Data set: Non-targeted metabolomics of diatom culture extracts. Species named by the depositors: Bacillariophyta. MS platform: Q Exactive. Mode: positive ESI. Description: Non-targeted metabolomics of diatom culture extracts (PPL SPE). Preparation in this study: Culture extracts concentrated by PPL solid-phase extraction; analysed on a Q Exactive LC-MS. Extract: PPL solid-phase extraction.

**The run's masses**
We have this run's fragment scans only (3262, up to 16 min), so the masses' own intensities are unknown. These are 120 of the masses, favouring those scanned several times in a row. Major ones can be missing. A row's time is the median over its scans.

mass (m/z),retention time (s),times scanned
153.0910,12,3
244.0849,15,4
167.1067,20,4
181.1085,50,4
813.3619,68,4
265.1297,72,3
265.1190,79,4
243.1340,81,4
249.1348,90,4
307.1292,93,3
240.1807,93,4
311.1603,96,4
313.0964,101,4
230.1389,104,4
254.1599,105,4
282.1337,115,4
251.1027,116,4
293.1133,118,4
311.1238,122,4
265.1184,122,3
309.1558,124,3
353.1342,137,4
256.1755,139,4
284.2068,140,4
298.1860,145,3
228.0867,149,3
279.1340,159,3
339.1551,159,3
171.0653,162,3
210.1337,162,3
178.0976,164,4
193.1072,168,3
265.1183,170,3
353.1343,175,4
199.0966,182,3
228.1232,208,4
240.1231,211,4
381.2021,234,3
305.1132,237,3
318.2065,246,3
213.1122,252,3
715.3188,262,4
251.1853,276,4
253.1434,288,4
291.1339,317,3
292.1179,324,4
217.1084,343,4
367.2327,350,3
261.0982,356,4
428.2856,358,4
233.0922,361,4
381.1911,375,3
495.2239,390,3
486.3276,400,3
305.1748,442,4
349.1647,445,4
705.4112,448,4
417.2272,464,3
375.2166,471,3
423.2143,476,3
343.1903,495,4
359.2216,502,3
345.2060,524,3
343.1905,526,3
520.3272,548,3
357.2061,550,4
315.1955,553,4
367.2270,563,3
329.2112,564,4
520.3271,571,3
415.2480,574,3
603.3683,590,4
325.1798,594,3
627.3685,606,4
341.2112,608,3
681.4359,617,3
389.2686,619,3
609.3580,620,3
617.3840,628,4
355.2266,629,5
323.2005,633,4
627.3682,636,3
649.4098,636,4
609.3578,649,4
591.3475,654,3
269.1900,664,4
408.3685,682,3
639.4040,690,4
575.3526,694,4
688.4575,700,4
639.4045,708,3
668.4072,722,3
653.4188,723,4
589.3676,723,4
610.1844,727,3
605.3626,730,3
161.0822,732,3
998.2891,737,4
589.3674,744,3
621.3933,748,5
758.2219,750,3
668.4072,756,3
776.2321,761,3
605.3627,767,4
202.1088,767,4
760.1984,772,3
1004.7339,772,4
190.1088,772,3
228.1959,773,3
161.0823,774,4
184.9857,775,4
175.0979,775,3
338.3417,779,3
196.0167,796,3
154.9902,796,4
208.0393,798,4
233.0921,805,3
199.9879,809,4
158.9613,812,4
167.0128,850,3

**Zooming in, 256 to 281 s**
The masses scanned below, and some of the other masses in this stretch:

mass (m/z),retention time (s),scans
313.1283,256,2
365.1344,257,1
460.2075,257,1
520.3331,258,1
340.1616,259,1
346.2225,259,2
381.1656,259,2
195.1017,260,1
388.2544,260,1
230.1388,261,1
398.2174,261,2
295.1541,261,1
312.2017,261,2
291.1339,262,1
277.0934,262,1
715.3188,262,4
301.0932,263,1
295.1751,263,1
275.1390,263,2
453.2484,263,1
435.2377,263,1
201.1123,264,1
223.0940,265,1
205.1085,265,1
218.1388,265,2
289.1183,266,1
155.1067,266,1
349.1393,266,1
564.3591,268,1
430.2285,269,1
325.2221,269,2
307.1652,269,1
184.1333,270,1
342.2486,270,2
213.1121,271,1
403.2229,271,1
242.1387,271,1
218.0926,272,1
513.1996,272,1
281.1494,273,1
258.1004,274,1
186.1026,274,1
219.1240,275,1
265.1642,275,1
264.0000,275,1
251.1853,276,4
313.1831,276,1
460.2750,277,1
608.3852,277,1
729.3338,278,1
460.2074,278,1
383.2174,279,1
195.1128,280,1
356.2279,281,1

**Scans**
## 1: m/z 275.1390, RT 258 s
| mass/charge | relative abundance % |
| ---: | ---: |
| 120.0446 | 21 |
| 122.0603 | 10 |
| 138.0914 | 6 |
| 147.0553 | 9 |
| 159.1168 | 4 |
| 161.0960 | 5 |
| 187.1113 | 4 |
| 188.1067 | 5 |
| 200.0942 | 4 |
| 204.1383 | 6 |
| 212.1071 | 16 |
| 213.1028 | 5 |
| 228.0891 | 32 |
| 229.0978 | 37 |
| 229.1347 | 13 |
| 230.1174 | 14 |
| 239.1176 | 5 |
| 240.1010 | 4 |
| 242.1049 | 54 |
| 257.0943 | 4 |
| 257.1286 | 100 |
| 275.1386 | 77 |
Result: C15H19N2O3+; most likely C15H18N2O3 as [M+H]+. No structure assigned.
Fragment ions: m/z 120.0446 C7H6NO+; m/z 122.0603 C7H8NO+; m/z 138.0914 C8H12NO+; m/z 147.0553 C8H7N2O+; m/z 159.1168 C12H15+; m/z 161.0960 C11H13O+; m/z 187.1113 C13H15O+ (loss of C2H4N2O2); m/z 188.1067 C12H14NO+ (loss of C3H5NO2); m/z 204.1383 C13H18NO+ (loss of C2HNO2); m/z 212.1071 C14H14NO+ (loss of CH5NO2); m/z 213.1028 C13H13N2O+ (loss of C2H6O2); m/z 228.0891 C13H12N2O2+•; m/z 229.0978 C13H13N2O2+ (loss of C2H6O); m/z 229.1347 C14H17N2O+ (loss of CH2O2); m/z 230.1174 C14H16NO2+ (loss of CH3NO); m/z 239.1176 C15H15N2O+ (loss of 2 H2O); m/z 242.1049 C14H14N2O2+•; m/z 257.1286 C15H17N2O2+ (loss of H2O); m/z 275.1386 C15H19N2O3+ (precursor)

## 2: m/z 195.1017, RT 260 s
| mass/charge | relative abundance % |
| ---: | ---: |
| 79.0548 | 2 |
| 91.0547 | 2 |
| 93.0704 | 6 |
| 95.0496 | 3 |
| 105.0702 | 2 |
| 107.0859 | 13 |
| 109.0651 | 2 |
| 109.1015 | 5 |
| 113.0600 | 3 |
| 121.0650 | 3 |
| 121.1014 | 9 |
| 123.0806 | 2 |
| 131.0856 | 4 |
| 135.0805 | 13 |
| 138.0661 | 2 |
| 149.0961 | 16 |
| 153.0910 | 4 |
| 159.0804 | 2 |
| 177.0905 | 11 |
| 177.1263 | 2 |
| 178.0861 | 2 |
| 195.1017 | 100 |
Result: Ion formula C11H15O3+; adduct and structure open.
Fragment ions: m/z 79.0548 C6H7+; m/z 91.0547 C7H7+; m/z 93.0704 C7H9+; m/z 95.0496 C6H7O+; m/z 105.0702 C8H9+ (loss of C3H6O3); m/z 107.0859 C8H11+ (loss of C3H4O3); m/z 109.0651 C7H9O+ (loss of C4H6O2); m/z 109.1015 C8H13+ (loss of C3H2O3); m/z 113.0600 C6H9O2+ (loss of C5H6O); m/z 121.0650 C8H9O+ (loss of C3H6O2); m/z 131.0856 C10H11+ (loss of CH2O2 + H2O); m/z 153.0910 C9H13O2+ (loss of C2H2O); m/z 159.0804 C11H11O+ (loss of 2 H2O); m/z 177.0905 C11H13O2+ (loss of H2O); m/z 195.1017 C11H15O3+ (precursor)

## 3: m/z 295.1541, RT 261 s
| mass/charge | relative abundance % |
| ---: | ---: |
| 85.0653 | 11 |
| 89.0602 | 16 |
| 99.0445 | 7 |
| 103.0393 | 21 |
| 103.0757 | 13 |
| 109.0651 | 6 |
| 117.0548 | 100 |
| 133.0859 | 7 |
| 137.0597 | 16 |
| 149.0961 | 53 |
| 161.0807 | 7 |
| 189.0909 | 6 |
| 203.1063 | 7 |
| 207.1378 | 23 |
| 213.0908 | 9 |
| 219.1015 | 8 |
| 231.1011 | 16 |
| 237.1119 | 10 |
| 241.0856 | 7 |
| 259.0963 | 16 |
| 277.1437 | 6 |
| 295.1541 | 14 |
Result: C16H23O5+; most likely C16H22O5 as [M+H]+. No structure assigned.
Fragment ions: m/z 85.0653 C5H9O+; m/z 89.0602 C4H9O2+; m/z 99.0445 C5H7O2+; m/z 103.0393 C4H7O3+; m/z 103.0757 C5H11O2+; m/z 109.0651 C7H9O+; m/z 117.0548 C5H9O3+; m/z 137.0597 C8H9O2+; m/z 161.0807 C7H13O4+; m/z 189.0909 C12H13O2+; m/z 203.1063 C13H15O2+ (loss of C3H8O3); m/z 207.1378 C13H19O2+ (loss of C3H4O3); m/z 213.0908 C14H13O2+; m/z 219.1015 C13H15O3+ (loss of C3H8O2); m/z 231.1011 C14H15O3+; m/z 237.1119 C13H17O4+ (loss of C3H6O); m/z 277.1437 C16H21O4+ (loss of H2O); m/z 295.1541 C16H23O5+ (precursor)

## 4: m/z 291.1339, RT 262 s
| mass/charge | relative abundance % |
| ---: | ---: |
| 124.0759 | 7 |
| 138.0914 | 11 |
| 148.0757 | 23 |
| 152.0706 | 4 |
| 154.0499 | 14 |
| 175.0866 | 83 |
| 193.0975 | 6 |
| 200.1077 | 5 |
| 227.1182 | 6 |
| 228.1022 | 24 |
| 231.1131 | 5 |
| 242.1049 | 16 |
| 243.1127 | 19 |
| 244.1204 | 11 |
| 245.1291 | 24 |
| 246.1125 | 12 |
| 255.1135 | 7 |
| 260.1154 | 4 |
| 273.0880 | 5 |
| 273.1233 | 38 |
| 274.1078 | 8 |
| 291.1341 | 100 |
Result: C15H19N2O4+; most likely C15H18N2O4 as [M+H]+. No structure assigned.
Fragment ions: m/z 124.0759 C7H10NO+; m/z 138.0914 C8H12NO+; m/z 148.0757 C9H10NO+; m/z 152.0706 C8H10NO2+; m/z 154.0499 C7H8NO3+; m/z 175.0866 C10H11N2O+; m/z 193.0975 C10H13N2O2+ (loss of C5H6O2); m/z 200.1077 C13H14NO+ (loss of C2H5NO3); m/z 227.1182 C14H15N2O+ (loss of CH2O2 + H2O); m/z 228.1022 C14H14NO2+ (loss of CH5NO2); m/z 231.1131 C13H15N2O2+ (loss of C2H4O2); m/z 242.1049 C14H14N2O2+•; m/z 243.1127 C14H15N2O2+ (loss of CH4O2); m/z 244.1204 C14H16N2O2+•; m/z 245.1291 C14H17N2O2+ (loss of CH2O2); m/z 246.1125 C14H16NO3+ (loss of CH3NO); m/z 255.1135 C15H15N2O2+ (loss of 2 H2O); m/z 273.1233 C15H17N2O3+ (loss of H2O); m/z 274.1078 C15H16NO4+ (loss of NH3); m/z 291.1341 C15H19N2O4+ (precursor)

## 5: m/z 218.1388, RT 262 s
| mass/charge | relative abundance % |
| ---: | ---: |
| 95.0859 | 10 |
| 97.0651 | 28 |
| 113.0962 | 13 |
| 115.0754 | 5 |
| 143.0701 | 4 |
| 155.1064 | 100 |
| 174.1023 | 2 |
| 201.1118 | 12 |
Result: Ion formula C10H20NO4+; adduct and structure open.
Fragment ions: m/z 95.0859 C7H11+; m/z 97.0651 C6H9O+; m/z 113.0962 C7H13O+; m/z 115.0754 C6H11O2+; m/z 143.0701 C7H11O3+ (loss of C3H9NO); m/z 155.1064 C9H15O2+ (loss of CH5NO2); m/z 201.1118 C10H17O4+ (loss of NH3)

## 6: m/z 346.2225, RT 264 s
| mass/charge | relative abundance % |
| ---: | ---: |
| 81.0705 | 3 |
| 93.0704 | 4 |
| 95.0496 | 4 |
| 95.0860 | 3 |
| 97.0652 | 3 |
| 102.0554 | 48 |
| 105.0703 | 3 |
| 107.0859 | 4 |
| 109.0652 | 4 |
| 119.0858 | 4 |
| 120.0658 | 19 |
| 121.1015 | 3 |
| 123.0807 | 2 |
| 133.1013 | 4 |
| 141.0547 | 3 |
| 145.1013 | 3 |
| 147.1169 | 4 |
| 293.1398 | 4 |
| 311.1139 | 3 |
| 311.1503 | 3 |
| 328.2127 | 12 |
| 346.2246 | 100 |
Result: C17H32NO6+; most likely C17H31NO6 as [M+H]+. No structure assigned.
Fragment ions: m/z 81.0705 C6H9+; m/z 93.0704 C7H9+; m/z 95.0496 C6H7O+; m/z 95.0860 C7H11+; m/z 97.0652 C6H9O+; m/z 102.0554 C4H8NO2+; m/z 105.0703 C8H9+; m/z 107.0859 C8H11+; m/z 109.0652 C7H9O+; m/z 119.0858 C9H11+; m/z 120.0658 C4H10NO3+; m/z 141.0547 C7H9O3+; m/z 147.1169 C11H15+; m/z 328.2127 C17H30NO5+ (loss of H2O); m/z 346.2246 C17H32NO6+ (precursor)

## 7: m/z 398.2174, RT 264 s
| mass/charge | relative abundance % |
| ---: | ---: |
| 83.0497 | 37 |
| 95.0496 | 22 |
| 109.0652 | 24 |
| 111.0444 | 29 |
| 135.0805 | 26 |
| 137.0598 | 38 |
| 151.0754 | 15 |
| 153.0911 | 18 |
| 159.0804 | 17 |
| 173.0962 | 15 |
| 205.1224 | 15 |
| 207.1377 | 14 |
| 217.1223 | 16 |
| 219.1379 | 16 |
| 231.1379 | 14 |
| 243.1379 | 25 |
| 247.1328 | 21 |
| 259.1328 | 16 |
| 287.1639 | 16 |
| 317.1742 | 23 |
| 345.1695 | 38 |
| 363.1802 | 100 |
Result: C20H32NO7+; most likely C20H28O7 as [M+NH4]+. No structure assigned.
Fragment ions: m/z 83.0497 C5H7O+; m/z 95.0496 C6H7O+; m/z 109.0652 C7H9O+; m/z 111.0444 C6H7O2+; m/z 137.0598 C8H9O2+; m/z 151.0754 C9H11O2+; m/z 153.0911 C9H13O2+; m/z 159.0804 C11H11O+; m/z 173.0962 C12H13O+; m/z 205.1224 C13H17O2+; m/z 207.1377 C13H19O2+; m/z 217.1223 C14H17O2+; m/z 219.1379 C14H19O2+; m/z 231.1379 C15H19O2+; m/z 247.1328 C15H19O3+; m/z 287.1639 C18H23O3+; m/z 317.1742 C19H25O4+; m/z 345.1695 C20H25O5+ (loss of 2 H2O + NH3); m/z 363.1802 C20H27O6+ (loss of H2O + NH3)

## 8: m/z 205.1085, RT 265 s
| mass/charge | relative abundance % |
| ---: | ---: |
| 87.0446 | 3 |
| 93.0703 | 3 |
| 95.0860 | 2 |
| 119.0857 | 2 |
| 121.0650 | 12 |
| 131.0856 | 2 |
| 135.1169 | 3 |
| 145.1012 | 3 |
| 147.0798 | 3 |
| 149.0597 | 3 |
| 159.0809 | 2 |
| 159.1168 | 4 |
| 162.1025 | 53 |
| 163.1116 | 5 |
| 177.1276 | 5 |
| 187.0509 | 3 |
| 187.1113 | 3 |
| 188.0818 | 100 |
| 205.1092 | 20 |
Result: C10H13N4O+; most likely C10H12N4O as [M+H]+. No structure assigned. Class: Benzimidazoles.
Fragment ions: m/z 121.0650 C8H9O+ (loss of C2H4N4); m/z 162.1025 C9H12N3+ (loss of HNCO); m/z 188.0818 C10H10N3O+ (loss of NH3); m/z 205.1092 C10H13N4O+ (precursor)

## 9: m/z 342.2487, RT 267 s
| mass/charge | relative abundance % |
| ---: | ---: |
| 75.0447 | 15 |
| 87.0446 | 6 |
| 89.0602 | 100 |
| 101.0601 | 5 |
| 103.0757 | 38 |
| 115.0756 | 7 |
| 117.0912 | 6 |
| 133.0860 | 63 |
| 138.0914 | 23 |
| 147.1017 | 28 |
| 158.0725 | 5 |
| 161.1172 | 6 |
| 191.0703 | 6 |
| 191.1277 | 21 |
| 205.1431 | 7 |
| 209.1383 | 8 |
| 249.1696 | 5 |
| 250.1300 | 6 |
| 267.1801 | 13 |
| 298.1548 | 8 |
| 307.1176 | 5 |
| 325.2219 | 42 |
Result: Ion formula C15H36NO7+; adduct and structure open. Class: Organooxygen compounds.
Fragment ions: m/z 75.0447 C3H7O2+; m/z 87.0446 C4H7O2+; m/z 89.0602 C4H9O2+; m/z 101.0601 C5H9O2+; m/z 103.0757 C5H11O2+; m/z 115.0756 C6H11O2+; m/z 117.0912 C6H13O2+; m/z 147.1017 C7H15O3+; m/z 161.1172 C8H17O3+; m/z 209.1383 C9H21O5+; m/z 249.1696 C12H25O5+; m/z 267.1801 C12H27O6+ (loss of C3H9NO); m/z 325.2219 C15H33O7+ (loss of NH3)

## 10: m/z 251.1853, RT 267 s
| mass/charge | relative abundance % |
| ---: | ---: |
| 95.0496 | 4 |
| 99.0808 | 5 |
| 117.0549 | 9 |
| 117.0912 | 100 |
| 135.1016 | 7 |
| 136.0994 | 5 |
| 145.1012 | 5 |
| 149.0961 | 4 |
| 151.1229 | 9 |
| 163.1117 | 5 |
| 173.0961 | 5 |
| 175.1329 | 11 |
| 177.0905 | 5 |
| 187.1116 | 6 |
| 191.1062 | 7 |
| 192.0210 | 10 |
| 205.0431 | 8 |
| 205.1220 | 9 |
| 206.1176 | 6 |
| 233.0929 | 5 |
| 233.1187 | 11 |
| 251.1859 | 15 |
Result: C12H27O5+; most likely C12H26O5 as [M+H]+. No structure assigned. Class: Organooxygen compounds.
Fragment ions: m/z 95.0496 C6H7O+; m/z 99.0808 C6H11O+; m/z 117.0549 C5H9O3+; m/z 117.0912 C6H13O2+; m/z 135.1016 C6H15O3+; m/z 163.1117 C11H15O+; m/z 175.1329 C9H19O3+ (loss of C3H8O2); m/z 251.1859 C12H27O5+ (precursor)

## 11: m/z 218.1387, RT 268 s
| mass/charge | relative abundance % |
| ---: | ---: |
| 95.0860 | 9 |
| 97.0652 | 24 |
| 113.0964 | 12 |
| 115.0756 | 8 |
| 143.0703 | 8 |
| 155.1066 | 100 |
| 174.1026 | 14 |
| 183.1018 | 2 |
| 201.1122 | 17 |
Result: Ion formula C10H20NO4+; adduct and structure open.
Fragment ions: m/z 95.0860 C7H11+; m/z 97.0652 C6H9O+; m/z 113.0964 C7H13O+; m/z 115.0756 C6H11O2+; m/z 143.0703 C7H11O3+ (loss of C3H9NO); m/z 155.1066 C9H15O2+ (loss of CH5NO2); m/z 201.1122 C10H17O4+ (loss of NH3)

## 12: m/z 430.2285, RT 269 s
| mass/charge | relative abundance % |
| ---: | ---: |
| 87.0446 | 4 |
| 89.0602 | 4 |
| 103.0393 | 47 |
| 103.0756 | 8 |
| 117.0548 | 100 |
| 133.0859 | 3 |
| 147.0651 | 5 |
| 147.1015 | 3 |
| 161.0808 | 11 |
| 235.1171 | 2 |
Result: Likely COC(=O)COCCOCCOCCOCCOCCOCCOCC(=O)O (C17H32O11, [M+NH4]+). Class: Carboxylic acids and derivatives.
Fragment ions: m/z 87.0446 C4H7O2+; m/z 103.0393 C4H7O3+; m/z 103.0756 C5H11O2+; m/z 117.0548 C5H9O3+ (*CCOCC(=O)OC); m/z 147.0651 C6H11O4+; m/z 161.0808 C7H13O4+ (*CCOCCOCC(=O)OC)
Chance of each structure for C17H32O11 [M+NH4]+: COC(=O)COCCOCCOCCOCCOCCOCCOCC(=O)O: 0.74; other: 0.26

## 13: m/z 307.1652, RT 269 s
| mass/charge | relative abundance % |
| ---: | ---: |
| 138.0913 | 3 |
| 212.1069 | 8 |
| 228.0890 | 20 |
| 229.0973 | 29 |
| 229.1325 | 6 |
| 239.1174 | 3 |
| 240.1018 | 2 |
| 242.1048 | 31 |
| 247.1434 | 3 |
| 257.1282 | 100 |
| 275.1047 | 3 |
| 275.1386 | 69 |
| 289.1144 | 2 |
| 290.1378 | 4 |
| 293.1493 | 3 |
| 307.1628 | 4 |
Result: Ion formula probably C16H23N2O4+.
Fragment ions: m/z 212.1069 C14H14NO+; m/z 228.0890 C13H12N2O2+•; m/z 229.0973 C13H13N2O2+; m/z 242.1048 C14H14N2O2+•; m/z 257.1282 C15H17N2O2+; m/z 275.1386 C15H19N2O3+ (loss of CH4O); m/z 307.1628 C16H23N2O4+ (precursor)

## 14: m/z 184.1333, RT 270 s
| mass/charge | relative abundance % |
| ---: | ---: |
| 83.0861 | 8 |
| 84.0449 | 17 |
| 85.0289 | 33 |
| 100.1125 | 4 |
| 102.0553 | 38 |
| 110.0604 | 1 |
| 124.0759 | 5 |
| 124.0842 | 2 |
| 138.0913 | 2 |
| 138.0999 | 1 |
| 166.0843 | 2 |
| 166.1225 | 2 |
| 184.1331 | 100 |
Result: Ion formula C10H18NO2+; adduct and structure open.
Fragment ions: m/z 83.0861 C6H11+; m/z 84.0449 C4H6NO+; m/z 85.0289 C4H5O2+ (loss of C6H13N); m/z 100.1125 C6H14N+ (loss of C4H4O2); m/z 102.0553 C4H8NO2+ (loss of C6H10); m/z 124.0759 C7H10NO+ (loss of C3H8O); m/z 138.0913 C8H12NO+ (loss of C2H6O); m/z 184.1331 C10H18NO2+ (precursor)

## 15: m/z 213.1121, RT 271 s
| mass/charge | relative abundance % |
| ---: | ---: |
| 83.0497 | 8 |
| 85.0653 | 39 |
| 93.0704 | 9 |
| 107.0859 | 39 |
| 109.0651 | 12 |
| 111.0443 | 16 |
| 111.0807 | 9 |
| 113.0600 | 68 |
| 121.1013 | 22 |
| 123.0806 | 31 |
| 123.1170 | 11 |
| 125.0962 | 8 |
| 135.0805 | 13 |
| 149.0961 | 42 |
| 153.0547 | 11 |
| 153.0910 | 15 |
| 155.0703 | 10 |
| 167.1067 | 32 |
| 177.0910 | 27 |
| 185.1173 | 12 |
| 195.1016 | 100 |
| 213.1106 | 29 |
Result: C11H17O4+; most likely C11H16O4 as [M+H]+. No structure assigned.
Fragment ions: m/z 83.0497 C5H7O+; m/z 85.0653 C5H9O+; m/z 93.0704 C7H9+; m/z 107.0859 C8H11+; m/z 109.0651 C7H9O+; m/z 111.0443 C6H7O2+; m/z 111.0807 C7H11O+; m/z 113.0600 C6H9O2+; m/z 123.1170 C9H15+ (loss of C2H2O4); m/z 125.0962 C8H13O+ (loss of C3H4O3); m/z 153.0547 C8H9O3+ (loss of C3H8O); m/z 153.0910 C9H13O2+ (loss of C2H4O2); m/z 155.0703 C8H11O3+ (loss of C3H6O); m/z 167.1067 C10H15O2+ (loss of CH2O2); m/z 177.0910 C11H13O2+ (loss of 2 H2O); m/z 185.1173 C10H17O3+ (loss of CO); m/z 195.1016 C11H15O3+ (loss of H2O); m/z 213.1106 C11H17O4+ (precursor)

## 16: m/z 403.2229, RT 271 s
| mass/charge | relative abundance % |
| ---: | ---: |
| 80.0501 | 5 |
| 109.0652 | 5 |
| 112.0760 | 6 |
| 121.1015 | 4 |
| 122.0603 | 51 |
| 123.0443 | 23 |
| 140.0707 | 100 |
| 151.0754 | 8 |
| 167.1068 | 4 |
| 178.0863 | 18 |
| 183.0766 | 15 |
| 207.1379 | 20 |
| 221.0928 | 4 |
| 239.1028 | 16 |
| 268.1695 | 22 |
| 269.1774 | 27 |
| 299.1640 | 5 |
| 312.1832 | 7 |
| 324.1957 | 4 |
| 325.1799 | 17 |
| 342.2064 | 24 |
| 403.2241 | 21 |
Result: Ion formula probably C22H31N2O5+.
Fragment ions: m/z 80.0501 C5H6N+; m/z 109.0652 C7H9O+; m/z 112.0760 C6H10NO+; m/z 122.0603 C7H8NO+; m/z 123.0443 C7H7O2+; m/z 140.0707 C7H10NO2+; m/z 151.0754 C9H11O2+; m/z 167.1068 C10H15O2+; m/z 178.0863 C10H12NO2+; m/z 183.0766 C8H11N2O3+; m/z 207.1379 C13H19O2+; m/z 239.1028 C11H15N2O4+; m/z 268.1695 C18H22NO+; m/z 269.1774 C18H23NO+•; m/z 299.1640 C19H23O3+; m/z 324.1957 C21H26NO2+ (loss of CH5NO3); m/z 325.1799 C21H25O3+ (loss of CH6N2O2); m/z 342.2064 C21H28NO3+ (loss of CH3NO2); m/z 403.2241 C22H31N2O5+ (precursor)

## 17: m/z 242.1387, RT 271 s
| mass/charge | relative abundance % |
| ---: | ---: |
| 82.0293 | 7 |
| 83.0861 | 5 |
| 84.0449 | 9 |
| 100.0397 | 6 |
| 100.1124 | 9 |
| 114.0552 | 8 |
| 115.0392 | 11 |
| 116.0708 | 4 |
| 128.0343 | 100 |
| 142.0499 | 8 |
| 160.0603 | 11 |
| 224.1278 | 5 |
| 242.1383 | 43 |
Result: C12H20NO4+; most likely C12H19NO4 as [M+H]+. No structure assigned.
Fragment ions: m/z 82.0293 C4H4NO+; m/z 83.0861 C6H11+; m/z 84.0449 C4H6NO+; m/z 100.0397 C4H6NO2+; m/z 100.1124 C6H14N+; m/z 114.0552 C5H8NO2+; m/z 115.0392 C5H7O3+; m/z 116.0708 C5H10NO2+; m/z 128.0343 C5H6NO3+; m/z 142.0499 C6H8NO3+; m/z 160.0603 C6H10NO4+ (loss of C6H10); m/z 224.1278 C12H18NO3+ (loss of H2O); m/z 242.1383 C12H20NO4+ (precursor)

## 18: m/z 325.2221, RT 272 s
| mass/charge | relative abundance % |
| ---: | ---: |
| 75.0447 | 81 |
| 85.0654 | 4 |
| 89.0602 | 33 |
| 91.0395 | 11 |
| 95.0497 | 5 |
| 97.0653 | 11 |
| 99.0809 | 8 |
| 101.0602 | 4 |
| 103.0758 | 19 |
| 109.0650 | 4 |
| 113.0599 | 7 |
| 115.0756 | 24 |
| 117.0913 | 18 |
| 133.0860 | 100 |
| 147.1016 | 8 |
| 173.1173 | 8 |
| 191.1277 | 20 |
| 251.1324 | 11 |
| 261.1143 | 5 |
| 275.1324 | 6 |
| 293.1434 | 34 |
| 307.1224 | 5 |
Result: C15H33O7+; most likely C15H32O7 as [M+H]+. No structure assigned.
Fragment ions: m/z 75.0447 C3H7O2+; m/z 89.0602 C4H9O2+; m/z 91.0395 C3H7O3+; m/z 95.0497 C6H7O+; m/z 97.0653 C6H9O+; m/z 99.0809 C6H11O+; m/z 103.0758 C5H11O2+; m/z 109.0650 C7H9O+; m/z 113.0599 C6H9O2+; m/z 115.0756 C6H11O2+; m/z 117.0913 C6H13O2+; m/z 147.1016 C7H15O3+; m/z 173.1173 C9H17O3+; m/z 191.1277 C9H19O4+

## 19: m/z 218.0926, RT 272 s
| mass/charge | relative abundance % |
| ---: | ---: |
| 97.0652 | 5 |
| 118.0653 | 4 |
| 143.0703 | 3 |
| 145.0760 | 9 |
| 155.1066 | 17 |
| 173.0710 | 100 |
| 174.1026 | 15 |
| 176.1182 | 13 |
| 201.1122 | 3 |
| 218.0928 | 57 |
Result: Ion formula probably C11H12N3O2+.
Fragment ions: m/z 97.0652 C6H9O+; m/z 118.0653 C8H8N+; m/z 145.0760 C9H9N2+ (loss of C2H3NO2); m/z 173.0710 C10H9N2O+ (loss of CH3NO); m/z 174.1026 C10H12N3+ (loss of CO2); m/z 218.0928 C11H12N3O2+ (precursor)

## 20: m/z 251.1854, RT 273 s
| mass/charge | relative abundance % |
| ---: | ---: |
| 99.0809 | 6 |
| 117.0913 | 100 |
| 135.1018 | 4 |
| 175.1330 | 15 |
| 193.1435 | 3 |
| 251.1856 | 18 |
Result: C12H27O5+; most likely C12H26O5 as [M+H]+. No structure assigned. Class: Organooxygen compounds.
Fragment ions: m/z 99.0809 C6H11O+; m/z 117.0913 C6H13O2+; m/z 175.1330 C9H19O3+ (loss of C3H8O2); m/z 251.1856 C12H27O5+ (precursor)
Chance of each structure for C12H26O5 [M+H]+: CC(O)COCC(C)OC(C)COCC(C)O: 0.29; Tetrapropylene glycol, CC(O)COC(C)COC(C)COC(C)CO: 0.18; CC(O)COC(C)COCC(C)OCC(C)O: 0.17; 1-[2-[2-(2-hydroxypropoxy)propoxy]propoxy]propan-2-ol, CC(O)COCC(C)OCC(C)OCC(C)O: 0.09; 3-[3-[3-(3-hydroxypropoxy)propoxy]propoxy]propan-1-ol, OCCCOCCCOCCCOCCCO: 0.09; other: 0.18

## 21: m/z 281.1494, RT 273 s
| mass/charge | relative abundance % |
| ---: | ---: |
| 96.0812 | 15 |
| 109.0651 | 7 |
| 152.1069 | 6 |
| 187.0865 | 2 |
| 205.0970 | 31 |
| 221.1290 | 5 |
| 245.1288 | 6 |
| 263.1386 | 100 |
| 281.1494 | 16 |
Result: Ion formula probably C14H21N2O4+.
Fragment ions: m/z 96.0812 C6H10N+; m/z 109.0651 C7H9O+; m/z 152.1069 C9H14NO+; m/z 205.0970 C11H13N2O2+ (loss of C3H8O2); m/z 221.1290 C12H17N2O2+ (loss of C2H4O2); m/z 245.1288 C14H17N2O2+ (loss of 2 H2O); m/z 263.1386 C14H19N2O3+ (loss of H2O); m/z 281.1494 C14H21N2O4+ (precursor)

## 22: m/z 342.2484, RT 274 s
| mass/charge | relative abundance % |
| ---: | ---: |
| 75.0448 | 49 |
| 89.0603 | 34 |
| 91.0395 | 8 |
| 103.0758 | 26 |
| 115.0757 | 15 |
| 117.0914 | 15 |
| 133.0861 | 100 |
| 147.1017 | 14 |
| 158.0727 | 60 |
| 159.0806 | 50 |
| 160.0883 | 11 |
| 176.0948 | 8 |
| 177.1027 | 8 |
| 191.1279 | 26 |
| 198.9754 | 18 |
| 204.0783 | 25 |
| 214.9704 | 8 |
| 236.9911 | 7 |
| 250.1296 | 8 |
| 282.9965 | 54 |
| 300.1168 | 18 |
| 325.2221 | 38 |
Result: Comes out with scan 18, and together they fit one molecule, C15H32O7, as [M+H]+ there and [M+NH4]+ here. That would make the ion C15H36NO7+.
Fragment ions: m/z 75.0448 C3H7O2+; m/z 89.0603 C4H9O2+; m/z 91.0395 C3H7O3+; m/z 103.0758 C5H11O2+; m/z 115.0757 C6H11O2+; m/z 117.0914 C6H13O2+; m/z 147.1017 C7H15O3+; m/z 159.0806 C11H11O+; m/z 160.0883 C11H12O+•; m/z 325.2221 C15H33O7+ (loss of NH3)

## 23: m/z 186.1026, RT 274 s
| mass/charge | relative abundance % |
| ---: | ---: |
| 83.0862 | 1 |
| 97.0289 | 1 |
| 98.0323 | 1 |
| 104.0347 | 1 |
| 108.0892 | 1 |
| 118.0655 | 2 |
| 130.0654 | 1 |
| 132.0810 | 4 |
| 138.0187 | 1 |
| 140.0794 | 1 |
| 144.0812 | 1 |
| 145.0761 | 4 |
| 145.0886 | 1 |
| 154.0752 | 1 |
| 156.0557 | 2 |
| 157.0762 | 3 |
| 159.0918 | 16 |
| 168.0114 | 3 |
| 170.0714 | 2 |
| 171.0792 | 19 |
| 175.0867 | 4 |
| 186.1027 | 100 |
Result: Ion formula C11H12N3+; adduct and structure open.
Fragment ions: m/z 118.0655 C8H8N+ (loss of C3H4N2); m/z 130.0654 C9H8N+ (loss of C2H4N2); m/z 132.0810 C9H10N+ (loss of C2H2N2); m/z 144.0812 C10H10N+ (loss of CH2N2); m/z 145.0761 C9H9N2+ (loss of C2H3N); m/z 156.0557 C9H6N3+ (loss of C2H6); m/z 157.0762 C10H9N2+ (loss of CH3N); m/z 159.0918 C10H11N2+ (loss of HCN); m/z 170.0714 C10H8N3+ (loss of CH4); m/z 171.0792 C10H9N3+•; m/z 186.1027 C11H12N3+ (precursor)

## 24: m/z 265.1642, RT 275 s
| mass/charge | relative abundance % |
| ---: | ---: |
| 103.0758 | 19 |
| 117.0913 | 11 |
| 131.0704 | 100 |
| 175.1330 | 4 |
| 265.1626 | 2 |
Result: C12H25O6+; most likely C12H24O6 as [M+H]+. No structure assigned.
Fragment ions: m/z 103.0758 C5H11O2+; m/z 117.0913 C6H13O2+; m/z 131.0704 C6H11O3+; m/z 175.1330 C9H19O3+ (loss of C3H6O3); m/z 265.1626 C12H25O6+ (precursor)
Chance of each structure for C12H24O6 [M+H]+: CC(O)COC(C)COC(C)COC(C)C(=O)O (in silico): 0.15; 2-[2-(2-hydroxypropoxy)propoxy]propyl 2-hydroxypropanoate, CC(O)COC(C)COC(C)COC(=O)C(C)O: 0.05; 18-Crown-6, C1COCCOCCOCCOCCOCCO1: 0.03; other: 0.77

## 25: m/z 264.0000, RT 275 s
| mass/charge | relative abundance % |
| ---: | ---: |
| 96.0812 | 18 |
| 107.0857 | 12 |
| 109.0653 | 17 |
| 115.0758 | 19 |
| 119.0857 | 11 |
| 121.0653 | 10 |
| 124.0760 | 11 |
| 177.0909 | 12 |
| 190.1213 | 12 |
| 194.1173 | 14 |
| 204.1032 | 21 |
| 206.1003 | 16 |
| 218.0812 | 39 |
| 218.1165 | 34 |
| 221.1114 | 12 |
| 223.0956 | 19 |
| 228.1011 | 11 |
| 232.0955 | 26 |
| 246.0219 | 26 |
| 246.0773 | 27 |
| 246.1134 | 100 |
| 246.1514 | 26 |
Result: Unknown.

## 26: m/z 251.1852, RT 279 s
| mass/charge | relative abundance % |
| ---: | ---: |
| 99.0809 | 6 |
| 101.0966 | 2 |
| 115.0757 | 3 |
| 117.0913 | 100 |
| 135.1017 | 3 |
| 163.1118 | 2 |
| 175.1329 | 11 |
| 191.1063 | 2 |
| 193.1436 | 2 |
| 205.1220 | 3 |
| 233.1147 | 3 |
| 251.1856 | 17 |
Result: C12H27O5+; most likely C12H26O5 as [M+H]+. No structure assigned. Class: Organooxygen compounds.
Fragment ions: m/z 99.0809 C6H11O+; m/z 117.0913 C6H13O2+; m/z 175.1329 C9H19O3+ (loss of C3H8O2); m/z 251.1856 C12H27O5+ (precursor)
Chance of each structure for C12H26O5 [M+H]+: CC(O)COCC(C)OC(C)COCC(C)O: 0.29; Tetrapropylene glycol, CC(O)COC(C)COC(C)COC(C)CO: 0.18; CC(O)COC(C)COCC(C)OCC(C)O: 0.17; 1-[2-[2-(2-hydroxypropoxy)propoxy]propoxy]propan-2-ol, CC(O)COCC(C)OCC(C)OCC(C)O: 0.09; 3-[3-[3-(3-hydroxypropoxy)propoxy]propoxy]propan-1-ol, OCCCOCCCOCCCOCCCO: 0.09; other: 0.18

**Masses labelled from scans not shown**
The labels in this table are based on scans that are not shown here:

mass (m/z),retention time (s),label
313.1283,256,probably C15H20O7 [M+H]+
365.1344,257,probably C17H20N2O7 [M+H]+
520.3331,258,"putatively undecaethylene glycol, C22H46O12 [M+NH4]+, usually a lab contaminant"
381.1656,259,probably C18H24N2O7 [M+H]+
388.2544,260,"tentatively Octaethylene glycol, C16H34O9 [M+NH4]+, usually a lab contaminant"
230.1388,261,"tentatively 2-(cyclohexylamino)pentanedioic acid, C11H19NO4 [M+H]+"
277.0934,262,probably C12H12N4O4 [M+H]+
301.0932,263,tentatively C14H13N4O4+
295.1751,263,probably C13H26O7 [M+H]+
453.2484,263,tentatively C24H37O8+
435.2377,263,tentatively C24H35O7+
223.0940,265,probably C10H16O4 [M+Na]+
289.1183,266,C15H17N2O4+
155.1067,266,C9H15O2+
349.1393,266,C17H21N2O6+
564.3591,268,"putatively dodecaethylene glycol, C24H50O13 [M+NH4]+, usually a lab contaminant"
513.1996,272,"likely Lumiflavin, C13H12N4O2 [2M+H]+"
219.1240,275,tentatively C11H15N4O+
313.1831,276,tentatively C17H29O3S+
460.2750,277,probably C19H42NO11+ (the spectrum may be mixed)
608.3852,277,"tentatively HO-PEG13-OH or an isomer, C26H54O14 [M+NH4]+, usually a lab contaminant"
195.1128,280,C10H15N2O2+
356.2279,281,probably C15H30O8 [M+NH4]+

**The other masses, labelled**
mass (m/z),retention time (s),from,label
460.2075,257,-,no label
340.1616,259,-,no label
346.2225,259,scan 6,probably C17H31NO6 [M+H]+
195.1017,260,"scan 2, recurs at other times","C11H15O3+ (perhaps background, or a peak's tail)"
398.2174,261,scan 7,probably C20H28O7 [M+NH4]+
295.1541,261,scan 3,probably C16H22O5 [M+H]+
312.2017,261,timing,probably [M+NH4]+ of the molecule that gives 295.1751 (C13H26O7)
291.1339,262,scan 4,probably C15H18N2O4 [M+H]+
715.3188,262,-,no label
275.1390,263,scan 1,probably C15H18N2O3 [M+H]+
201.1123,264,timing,probably [M+H]+ of the molecule that gives 223.0940 (C10H16O4)
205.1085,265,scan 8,probably C10H12N4O [M+H]+
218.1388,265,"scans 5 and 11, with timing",probably [M+NH4]+ of the molecule that gives 223.0940 (C10H16O4)
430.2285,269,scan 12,"likely COC(=O)COCCOCCOCCOCCOCCOCCOCC(=O)O, C17H32O11 [M+NH4]+, usually a lab contaminant"
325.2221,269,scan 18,probably C15H32O7 [M+H]+
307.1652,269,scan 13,tentatively C16H23N2O4+
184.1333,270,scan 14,C10H18NO2+
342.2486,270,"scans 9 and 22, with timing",probably [M+NH4]+ of the molecule that gives 325.2221 (C15H32O7)
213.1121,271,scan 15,probably C11H16O4 [M+H]+
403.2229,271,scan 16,tentatively C22H31N2O5+
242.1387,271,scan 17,probably C12H19NO4 [M+H]+
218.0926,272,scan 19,tentatively C11H12N3O2+
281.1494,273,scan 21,tentatively C14H21N2O4+
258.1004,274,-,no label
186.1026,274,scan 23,C11H12N3+
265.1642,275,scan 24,probably C12H24O6 [M+H]+
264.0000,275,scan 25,no label
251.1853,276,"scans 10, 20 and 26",probably C12H26O5 [M+H]+
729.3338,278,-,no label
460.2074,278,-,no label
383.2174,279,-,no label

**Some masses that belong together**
- At 263 s, 2 masses probably come from one molecule, C13H26O7: 295.1751 [M+H]+ and 312.2017 [M+NH4]+.
- At 265 s, 3 masses probably come from one molecule, C10H16O4: 223.0940 [M+Na]+, 201.1123 [M+H]+ and 218.1388 [M+NH4]+.
- At 269 s, 2 masses probably come from one molecule, C15H32O7: 325.2221 [M+H]+ and 342.2486 [M+NH4]+.